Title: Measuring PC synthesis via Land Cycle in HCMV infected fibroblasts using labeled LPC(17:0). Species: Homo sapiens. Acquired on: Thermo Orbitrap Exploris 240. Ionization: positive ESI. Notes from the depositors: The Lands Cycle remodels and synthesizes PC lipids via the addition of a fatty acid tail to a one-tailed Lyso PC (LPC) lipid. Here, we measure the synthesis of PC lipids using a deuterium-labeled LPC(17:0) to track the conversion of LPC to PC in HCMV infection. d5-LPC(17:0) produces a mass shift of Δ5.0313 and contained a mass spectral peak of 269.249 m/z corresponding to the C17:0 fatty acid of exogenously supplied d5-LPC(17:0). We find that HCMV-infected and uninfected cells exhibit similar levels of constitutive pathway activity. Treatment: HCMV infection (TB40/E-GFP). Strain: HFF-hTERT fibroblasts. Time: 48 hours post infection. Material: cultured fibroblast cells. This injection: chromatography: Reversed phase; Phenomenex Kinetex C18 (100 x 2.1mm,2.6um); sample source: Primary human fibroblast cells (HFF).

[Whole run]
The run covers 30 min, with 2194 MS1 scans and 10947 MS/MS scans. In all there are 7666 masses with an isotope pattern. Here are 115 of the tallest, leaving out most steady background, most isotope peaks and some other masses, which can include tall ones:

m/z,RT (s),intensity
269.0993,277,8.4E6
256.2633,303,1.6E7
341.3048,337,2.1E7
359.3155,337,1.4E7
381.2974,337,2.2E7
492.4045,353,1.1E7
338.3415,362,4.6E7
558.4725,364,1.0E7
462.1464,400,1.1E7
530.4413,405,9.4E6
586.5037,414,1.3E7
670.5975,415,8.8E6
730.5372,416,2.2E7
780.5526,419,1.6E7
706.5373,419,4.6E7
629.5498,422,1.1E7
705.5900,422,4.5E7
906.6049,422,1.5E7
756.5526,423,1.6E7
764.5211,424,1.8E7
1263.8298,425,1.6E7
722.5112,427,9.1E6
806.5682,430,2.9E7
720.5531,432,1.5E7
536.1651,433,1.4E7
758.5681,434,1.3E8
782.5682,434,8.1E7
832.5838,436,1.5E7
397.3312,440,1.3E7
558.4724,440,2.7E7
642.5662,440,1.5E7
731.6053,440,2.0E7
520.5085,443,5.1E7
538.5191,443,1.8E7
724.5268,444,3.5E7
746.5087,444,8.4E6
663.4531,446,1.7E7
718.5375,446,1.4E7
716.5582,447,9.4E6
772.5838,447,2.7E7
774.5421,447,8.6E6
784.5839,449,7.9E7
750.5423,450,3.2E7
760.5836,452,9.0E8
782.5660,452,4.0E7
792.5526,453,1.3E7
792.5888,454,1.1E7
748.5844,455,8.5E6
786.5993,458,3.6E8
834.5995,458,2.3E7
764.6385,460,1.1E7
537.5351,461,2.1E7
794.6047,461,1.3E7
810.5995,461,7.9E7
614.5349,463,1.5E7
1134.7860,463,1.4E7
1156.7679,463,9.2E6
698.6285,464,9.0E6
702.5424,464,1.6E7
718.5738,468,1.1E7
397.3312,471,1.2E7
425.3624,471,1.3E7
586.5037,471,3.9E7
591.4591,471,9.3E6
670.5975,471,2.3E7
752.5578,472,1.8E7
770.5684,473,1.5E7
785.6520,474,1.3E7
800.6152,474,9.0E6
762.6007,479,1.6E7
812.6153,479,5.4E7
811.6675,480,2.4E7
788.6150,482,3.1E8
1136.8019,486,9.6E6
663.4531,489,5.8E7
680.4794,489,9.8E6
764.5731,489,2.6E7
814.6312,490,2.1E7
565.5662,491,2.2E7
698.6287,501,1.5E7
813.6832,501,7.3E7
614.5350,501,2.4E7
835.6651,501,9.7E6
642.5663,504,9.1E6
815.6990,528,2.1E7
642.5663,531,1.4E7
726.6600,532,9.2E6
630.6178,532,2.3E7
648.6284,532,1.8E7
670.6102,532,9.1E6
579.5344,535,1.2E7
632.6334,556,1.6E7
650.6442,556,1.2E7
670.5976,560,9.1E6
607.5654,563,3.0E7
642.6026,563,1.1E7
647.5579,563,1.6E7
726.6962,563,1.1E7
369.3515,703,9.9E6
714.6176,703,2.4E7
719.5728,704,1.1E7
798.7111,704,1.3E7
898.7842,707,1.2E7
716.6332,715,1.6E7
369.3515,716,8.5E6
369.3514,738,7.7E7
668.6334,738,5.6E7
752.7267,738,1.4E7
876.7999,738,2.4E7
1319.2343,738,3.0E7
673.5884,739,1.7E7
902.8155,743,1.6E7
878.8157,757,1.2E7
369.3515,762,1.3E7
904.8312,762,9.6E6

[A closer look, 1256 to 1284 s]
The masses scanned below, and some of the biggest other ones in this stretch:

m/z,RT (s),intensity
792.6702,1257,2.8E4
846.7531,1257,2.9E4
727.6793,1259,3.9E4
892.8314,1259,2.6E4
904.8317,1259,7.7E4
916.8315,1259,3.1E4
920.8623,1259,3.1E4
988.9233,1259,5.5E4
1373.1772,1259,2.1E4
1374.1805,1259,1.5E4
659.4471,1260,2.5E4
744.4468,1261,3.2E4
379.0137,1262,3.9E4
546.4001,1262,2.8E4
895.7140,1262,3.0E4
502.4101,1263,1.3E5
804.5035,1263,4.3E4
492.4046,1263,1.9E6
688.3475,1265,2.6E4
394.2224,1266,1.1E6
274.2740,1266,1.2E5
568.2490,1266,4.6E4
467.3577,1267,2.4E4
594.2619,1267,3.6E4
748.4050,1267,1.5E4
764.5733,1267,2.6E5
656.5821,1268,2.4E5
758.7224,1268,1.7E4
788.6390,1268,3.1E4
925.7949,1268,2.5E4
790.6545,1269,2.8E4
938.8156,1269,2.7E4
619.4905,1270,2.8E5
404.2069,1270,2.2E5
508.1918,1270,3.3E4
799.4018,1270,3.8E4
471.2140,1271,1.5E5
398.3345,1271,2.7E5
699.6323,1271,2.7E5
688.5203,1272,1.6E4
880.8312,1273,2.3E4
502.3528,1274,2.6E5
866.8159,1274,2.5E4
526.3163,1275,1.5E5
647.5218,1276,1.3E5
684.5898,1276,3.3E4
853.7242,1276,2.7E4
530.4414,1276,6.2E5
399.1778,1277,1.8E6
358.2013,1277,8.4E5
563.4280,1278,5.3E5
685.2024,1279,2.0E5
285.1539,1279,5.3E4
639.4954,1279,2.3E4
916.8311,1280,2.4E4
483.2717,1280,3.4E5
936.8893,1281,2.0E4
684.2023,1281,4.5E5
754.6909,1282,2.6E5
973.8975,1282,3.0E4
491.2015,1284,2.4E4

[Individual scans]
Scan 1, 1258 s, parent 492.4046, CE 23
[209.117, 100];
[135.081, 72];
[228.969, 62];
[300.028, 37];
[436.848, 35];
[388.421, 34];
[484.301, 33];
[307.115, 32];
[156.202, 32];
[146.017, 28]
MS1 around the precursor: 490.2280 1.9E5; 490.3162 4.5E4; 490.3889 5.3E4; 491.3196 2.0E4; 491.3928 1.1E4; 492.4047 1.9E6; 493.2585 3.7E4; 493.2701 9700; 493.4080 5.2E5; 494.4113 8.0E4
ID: Tentative composition C30H54NO4+. Some main peaks are unassigned, so the spectrum may be mixed.

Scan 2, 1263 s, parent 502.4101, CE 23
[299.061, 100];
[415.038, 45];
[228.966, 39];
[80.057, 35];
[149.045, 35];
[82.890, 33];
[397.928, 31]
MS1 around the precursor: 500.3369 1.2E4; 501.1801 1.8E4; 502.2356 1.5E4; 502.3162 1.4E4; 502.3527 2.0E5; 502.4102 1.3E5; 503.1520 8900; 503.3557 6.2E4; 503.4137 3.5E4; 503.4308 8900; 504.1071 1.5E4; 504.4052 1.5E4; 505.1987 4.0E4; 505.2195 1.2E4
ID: Reads as siloxane background ion. Confidence 0.95. The spectrum may be mixed.

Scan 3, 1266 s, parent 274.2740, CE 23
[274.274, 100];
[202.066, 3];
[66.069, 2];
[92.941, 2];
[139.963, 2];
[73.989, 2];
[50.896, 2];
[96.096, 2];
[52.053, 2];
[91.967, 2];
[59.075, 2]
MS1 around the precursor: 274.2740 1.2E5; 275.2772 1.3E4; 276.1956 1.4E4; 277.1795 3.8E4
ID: Tentative composition C16H36NO2+.

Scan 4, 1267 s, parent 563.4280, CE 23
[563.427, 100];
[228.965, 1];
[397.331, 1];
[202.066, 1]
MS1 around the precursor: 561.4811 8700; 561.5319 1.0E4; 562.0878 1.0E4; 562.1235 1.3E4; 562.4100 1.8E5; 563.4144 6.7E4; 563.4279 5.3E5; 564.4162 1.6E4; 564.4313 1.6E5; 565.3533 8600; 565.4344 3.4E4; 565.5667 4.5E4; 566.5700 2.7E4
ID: Tentative composition C32H60NaO6+. Another ion of the same compound would help confirm this.

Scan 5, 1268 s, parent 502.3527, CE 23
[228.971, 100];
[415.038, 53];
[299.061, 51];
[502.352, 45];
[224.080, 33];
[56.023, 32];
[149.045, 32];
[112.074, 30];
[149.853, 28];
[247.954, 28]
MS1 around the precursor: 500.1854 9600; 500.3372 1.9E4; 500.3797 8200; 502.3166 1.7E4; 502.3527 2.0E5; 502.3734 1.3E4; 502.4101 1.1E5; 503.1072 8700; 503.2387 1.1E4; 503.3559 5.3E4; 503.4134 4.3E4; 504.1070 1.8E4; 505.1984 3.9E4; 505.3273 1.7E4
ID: Reads as siloxane background ion. This scan alone may not settle the call. Confidence 0.93.

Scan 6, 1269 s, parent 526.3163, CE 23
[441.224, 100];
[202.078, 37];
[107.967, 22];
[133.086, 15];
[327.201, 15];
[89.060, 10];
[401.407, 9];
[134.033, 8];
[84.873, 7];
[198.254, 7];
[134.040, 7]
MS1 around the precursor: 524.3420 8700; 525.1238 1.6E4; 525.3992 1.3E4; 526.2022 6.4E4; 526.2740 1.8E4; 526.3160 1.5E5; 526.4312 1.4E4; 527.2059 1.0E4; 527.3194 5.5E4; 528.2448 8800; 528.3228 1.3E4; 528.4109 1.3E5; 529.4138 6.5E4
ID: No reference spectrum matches. No formula scored well.

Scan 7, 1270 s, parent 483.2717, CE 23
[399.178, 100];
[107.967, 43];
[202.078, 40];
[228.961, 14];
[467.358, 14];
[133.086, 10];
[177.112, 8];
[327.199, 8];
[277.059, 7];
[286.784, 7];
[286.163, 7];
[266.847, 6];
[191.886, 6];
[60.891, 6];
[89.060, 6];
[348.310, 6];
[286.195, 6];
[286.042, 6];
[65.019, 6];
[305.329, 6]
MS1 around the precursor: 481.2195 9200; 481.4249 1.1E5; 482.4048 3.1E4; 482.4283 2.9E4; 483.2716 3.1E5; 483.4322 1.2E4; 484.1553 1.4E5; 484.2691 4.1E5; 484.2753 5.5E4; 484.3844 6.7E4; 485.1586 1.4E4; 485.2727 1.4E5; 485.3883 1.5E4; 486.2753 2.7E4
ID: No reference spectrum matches. No formula scored well.

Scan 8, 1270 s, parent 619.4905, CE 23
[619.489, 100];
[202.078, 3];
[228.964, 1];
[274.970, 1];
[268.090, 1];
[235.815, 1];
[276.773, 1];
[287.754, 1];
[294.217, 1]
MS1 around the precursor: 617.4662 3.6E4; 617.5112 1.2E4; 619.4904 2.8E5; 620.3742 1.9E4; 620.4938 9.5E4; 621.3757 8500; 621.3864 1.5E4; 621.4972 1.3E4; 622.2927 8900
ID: Composition C36H68NaO6+; not identified further. Another ion of the same compound would help confirm this.

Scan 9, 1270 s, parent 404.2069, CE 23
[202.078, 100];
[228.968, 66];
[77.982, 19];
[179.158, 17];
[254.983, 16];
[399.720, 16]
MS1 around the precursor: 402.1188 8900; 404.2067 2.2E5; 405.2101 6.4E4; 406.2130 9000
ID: Tentative composition C22H30NO6+. This scan alone may not settle the call. Confidence 0.70.
Assigned peaks:
  202.078 C16H10+•

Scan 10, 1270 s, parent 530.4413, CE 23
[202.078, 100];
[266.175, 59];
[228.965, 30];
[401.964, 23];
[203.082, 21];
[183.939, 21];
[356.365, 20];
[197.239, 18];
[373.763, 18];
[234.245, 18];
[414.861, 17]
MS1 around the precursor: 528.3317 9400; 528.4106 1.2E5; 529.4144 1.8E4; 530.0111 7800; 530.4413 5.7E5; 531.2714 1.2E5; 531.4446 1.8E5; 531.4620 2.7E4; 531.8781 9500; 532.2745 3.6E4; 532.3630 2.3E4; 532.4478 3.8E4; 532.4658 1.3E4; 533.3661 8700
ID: Composition C30H60NO6+; not identified further. This scan alone may not settle the call.

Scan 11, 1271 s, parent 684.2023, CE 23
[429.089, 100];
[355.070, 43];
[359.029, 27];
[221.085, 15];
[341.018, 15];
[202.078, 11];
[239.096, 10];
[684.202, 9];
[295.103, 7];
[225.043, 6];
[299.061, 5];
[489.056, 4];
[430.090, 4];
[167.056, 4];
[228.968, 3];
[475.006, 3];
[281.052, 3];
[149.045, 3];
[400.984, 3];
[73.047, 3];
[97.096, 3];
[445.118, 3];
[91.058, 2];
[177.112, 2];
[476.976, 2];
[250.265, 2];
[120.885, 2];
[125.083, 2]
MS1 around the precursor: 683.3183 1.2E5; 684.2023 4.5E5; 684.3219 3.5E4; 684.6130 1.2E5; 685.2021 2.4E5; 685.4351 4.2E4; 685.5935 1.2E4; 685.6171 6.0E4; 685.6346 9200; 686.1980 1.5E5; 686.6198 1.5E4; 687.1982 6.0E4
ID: Reads as siloxane background ion. Confidence 0.95.

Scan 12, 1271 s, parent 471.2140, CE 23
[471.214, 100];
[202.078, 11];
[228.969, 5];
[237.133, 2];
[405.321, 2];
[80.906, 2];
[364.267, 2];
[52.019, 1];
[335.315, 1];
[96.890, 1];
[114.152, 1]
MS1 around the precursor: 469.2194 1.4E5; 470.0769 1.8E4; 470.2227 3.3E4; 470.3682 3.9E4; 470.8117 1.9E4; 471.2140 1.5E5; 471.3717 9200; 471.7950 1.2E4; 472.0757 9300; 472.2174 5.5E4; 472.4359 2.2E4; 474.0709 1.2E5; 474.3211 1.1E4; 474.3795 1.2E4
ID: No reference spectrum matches. Candidate ion formulas, none certain: C23H36O8P+, score 0.53. Top candidate: [M+H]+ of C23H35O8P.

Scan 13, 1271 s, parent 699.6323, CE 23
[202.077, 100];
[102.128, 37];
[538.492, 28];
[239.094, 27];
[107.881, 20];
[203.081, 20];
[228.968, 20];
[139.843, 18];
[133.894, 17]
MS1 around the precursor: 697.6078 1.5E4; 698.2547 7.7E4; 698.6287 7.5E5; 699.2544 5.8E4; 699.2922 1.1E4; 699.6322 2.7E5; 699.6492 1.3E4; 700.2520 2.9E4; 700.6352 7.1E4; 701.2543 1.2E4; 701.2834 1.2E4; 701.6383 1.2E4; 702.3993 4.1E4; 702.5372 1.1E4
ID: Tentative composition C42H84NO6+. The selected precursor is its M+1 isotope peak.

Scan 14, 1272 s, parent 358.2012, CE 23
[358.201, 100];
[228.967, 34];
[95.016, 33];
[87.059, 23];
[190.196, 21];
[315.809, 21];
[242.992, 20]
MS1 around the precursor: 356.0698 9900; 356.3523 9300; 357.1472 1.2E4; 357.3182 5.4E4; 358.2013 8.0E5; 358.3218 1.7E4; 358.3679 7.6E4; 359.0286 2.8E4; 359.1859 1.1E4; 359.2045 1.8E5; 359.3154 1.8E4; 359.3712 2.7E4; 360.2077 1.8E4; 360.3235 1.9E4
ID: Tentative composition C21H28NO4+. This scan alone may not settle the call.

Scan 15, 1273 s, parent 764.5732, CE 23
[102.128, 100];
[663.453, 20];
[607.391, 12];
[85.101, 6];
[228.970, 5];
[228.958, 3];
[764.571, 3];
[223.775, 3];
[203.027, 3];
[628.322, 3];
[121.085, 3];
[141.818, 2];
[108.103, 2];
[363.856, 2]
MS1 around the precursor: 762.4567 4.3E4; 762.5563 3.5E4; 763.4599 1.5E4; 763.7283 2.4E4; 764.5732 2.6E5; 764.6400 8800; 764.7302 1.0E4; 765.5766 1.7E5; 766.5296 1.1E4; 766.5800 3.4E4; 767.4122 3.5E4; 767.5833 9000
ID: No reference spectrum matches. No formula scored well.

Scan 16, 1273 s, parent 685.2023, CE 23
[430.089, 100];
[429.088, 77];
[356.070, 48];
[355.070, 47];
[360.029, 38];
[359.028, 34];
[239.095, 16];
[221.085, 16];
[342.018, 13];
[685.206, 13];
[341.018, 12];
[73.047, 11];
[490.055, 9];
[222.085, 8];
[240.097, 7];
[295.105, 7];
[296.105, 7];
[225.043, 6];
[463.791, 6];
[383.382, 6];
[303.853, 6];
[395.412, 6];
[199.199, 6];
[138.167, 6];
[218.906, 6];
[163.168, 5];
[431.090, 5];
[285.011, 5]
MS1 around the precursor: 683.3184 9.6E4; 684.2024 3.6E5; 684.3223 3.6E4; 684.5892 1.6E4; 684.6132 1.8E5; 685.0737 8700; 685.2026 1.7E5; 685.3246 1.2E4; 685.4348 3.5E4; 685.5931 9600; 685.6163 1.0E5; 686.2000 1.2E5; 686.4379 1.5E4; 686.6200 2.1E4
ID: Reads as siloxane background ion. Confidence 0.95. The spectrum may be mixed.

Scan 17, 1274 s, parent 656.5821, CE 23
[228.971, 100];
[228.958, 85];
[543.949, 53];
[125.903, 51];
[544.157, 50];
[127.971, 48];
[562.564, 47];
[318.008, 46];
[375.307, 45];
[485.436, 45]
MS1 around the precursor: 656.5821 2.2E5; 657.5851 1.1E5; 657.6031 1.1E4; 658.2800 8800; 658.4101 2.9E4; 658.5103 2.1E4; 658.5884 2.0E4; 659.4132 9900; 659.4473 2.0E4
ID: Reads as inorganic or metal-containing ion. Confidence 0.65.

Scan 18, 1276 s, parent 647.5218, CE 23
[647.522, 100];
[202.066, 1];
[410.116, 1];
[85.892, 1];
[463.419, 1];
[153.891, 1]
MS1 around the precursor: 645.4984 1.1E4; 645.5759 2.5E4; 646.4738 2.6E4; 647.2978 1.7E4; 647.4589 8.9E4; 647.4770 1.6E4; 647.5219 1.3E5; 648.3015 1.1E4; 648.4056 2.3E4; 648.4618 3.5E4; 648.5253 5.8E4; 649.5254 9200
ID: Composition C38H72NaO6+; not identified further. Another ion of the same compound would help confirm this.

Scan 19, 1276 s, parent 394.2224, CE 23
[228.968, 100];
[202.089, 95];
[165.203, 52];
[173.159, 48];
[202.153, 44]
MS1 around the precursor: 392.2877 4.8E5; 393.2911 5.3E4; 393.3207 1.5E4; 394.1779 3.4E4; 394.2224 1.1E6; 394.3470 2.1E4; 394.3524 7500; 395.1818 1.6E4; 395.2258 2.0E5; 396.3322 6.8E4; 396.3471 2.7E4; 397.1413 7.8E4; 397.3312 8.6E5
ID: Tentative composition C21H32NO6+. This scan alone may not settle the call. Some main peaks are unassigned, so the spectrum may be mixed.

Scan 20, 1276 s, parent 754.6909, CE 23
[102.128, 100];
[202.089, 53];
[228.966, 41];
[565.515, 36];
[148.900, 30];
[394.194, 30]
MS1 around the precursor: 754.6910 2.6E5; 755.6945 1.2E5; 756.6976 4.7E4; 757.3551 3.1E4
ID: Composition C46H92NO6+; not identified further.

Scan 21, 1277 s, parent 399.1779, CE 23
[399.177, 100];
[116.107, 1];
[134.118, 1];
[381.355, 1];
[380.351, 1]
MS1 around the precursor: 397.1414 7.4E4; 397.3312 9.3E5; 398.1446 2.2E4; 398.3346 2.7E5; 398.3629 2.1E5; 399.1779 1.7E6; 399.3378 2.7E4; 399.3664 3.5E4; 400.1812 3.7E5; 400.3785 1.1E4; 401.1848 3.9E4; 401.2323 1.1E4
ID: Tentative composition C21H28NaO6+. Another ion of the same compound would help confirm this.

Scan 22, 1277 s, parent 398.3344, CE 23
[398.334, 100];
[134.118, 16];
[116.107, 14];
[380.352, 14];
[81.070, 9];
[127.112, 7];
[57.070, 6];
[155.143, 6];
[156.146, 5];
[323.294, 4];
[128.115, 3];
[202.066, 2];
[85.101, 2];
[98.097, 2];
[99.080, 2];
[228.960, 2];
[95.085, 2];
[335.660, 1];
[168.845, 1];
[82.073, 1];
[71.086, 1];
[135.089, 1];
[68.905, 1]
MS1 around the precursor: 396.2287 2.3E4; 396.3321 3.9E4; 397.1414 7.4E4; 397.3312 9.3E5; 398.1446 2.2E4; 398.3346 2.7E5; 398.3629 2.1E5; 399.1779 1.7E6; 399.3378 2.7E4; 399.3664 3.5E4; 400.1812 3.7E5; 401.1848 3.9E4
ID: Composition C24H45O4+; not identified further. The selected precursor is its M+1 isotope peak.

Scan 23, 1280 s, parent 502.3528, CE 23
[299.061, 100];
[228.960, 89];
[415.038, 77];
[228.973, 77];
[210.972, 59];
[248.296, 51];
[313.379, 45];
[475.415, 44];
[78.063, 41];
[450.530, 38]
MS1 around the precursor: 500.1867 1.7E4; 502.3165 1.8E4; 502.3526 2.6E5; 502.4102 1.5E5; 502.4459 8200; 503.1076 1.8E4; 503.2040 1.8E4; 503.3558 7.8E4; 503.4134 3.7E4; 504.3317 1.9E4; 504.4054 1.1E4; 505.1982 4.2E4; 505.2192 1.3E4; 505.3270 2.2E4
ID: Reads as siloxane background ion. This scan alone may not settle the call. Confidence 0.93.

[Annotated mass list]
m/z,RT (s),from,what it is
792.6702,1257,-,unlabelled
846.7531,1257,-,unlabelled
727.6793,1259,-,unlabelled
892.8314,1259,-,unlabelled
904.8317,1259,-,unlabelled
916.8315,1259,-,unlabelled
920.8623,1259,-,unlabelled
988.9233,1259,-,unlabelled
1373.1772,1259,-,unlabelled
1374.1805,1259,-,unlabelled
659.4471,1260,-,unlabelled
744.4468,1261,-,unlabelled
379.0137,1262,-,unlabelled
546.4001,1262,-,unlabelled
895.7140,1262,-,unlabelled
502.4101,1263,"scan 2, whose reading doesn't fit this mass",unlabelled
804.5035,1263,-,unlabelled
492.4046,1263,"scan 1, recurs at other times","tentatively C30H54NO4+ (the spectrum may be mixed) (perhaps background, or a peak's tail)"
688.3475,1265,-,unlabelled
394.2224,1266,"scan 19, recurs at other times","tentatively C21H32NO6+ (the spectrum may be mixed) (perhaps background, or a peak's tail)"
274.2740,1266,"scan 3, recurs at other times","tentatively C16H36NO2+ (perhaps background, or a peak's tail)"
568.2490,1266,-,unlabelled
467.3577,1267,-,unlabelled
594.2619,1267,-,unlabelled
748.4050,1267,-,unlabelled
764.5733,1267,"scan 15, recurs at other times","unlabelled (perhaps background, or a peak's tail)"
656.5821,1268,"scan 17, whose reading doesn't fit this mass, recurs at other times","unlabelled (perhaps background, or a peak's tail)"
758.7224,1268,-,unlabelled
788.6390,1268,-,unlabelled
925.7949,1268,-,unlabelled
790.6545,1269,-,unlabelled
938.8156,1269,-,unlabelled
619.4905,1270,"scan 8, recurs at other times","probably C36H68NaO6+ (perhaps background, or a peak's tail)"
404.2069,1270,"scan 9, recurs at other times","tentatively C22H30NO6+ (perhaps background, or a peak's tail)"
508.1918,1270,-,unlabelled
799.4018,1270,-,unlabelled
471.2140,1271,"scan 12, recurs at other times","unlabelled (perhaps background, or a peak's tail)"
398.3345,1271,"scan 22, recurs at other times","perhaps an isotope peak of C24H45O4+ (perhaps background, or a peak's tail)"
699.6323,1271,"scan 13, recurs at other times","perhaps an isotope peak of C42H84NO6+ (perhaps background, or a peak's tail)"
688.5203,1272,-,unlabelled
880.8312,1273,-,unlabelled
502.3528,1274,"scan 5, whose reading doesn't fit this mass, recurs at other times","unlabelled (perhaps background, or a peak's tail)"
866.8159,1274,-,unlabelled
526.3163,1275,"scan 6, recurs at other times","unlabelled (perhaps background, or a peak's tail)"
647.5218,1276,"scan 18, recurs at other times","probably C38H72NaO6+ (perhaps background, or a peak's tail)"
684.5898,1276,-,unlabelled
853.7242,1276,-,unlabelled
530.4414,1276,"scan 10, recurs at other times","probably C30H60NO6+ (perhaps background, or a peak's tail)"
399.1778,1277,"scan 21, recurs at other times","tentatively C21H28NaO6+ (perhaps background, or a peak's tail)"
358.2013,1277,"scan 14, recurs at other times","tentatively C21H28NO4+ (perhaps background, or a peak's tail)"
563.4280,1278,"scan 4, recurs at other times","tentatively C32H60NaO6+ (perhaps background, or a peak's tail)"
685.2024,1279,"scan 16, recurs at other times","probably a siloxane background ion (perhaps background, or a peak's tail)"
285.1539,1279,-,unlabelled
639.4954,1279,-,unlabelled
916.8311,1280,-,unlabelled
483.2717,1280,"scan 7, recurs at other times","unlabelled (perhaps background, or a peak's tail)"
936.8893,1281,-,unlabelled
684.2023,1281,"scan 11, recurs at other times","probably a siloxane background ion (perhaps background, or a peak's tail)"
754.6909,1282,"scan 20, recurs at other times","probably C46H92NO6+ (perhaps background, or a peak's tail)"
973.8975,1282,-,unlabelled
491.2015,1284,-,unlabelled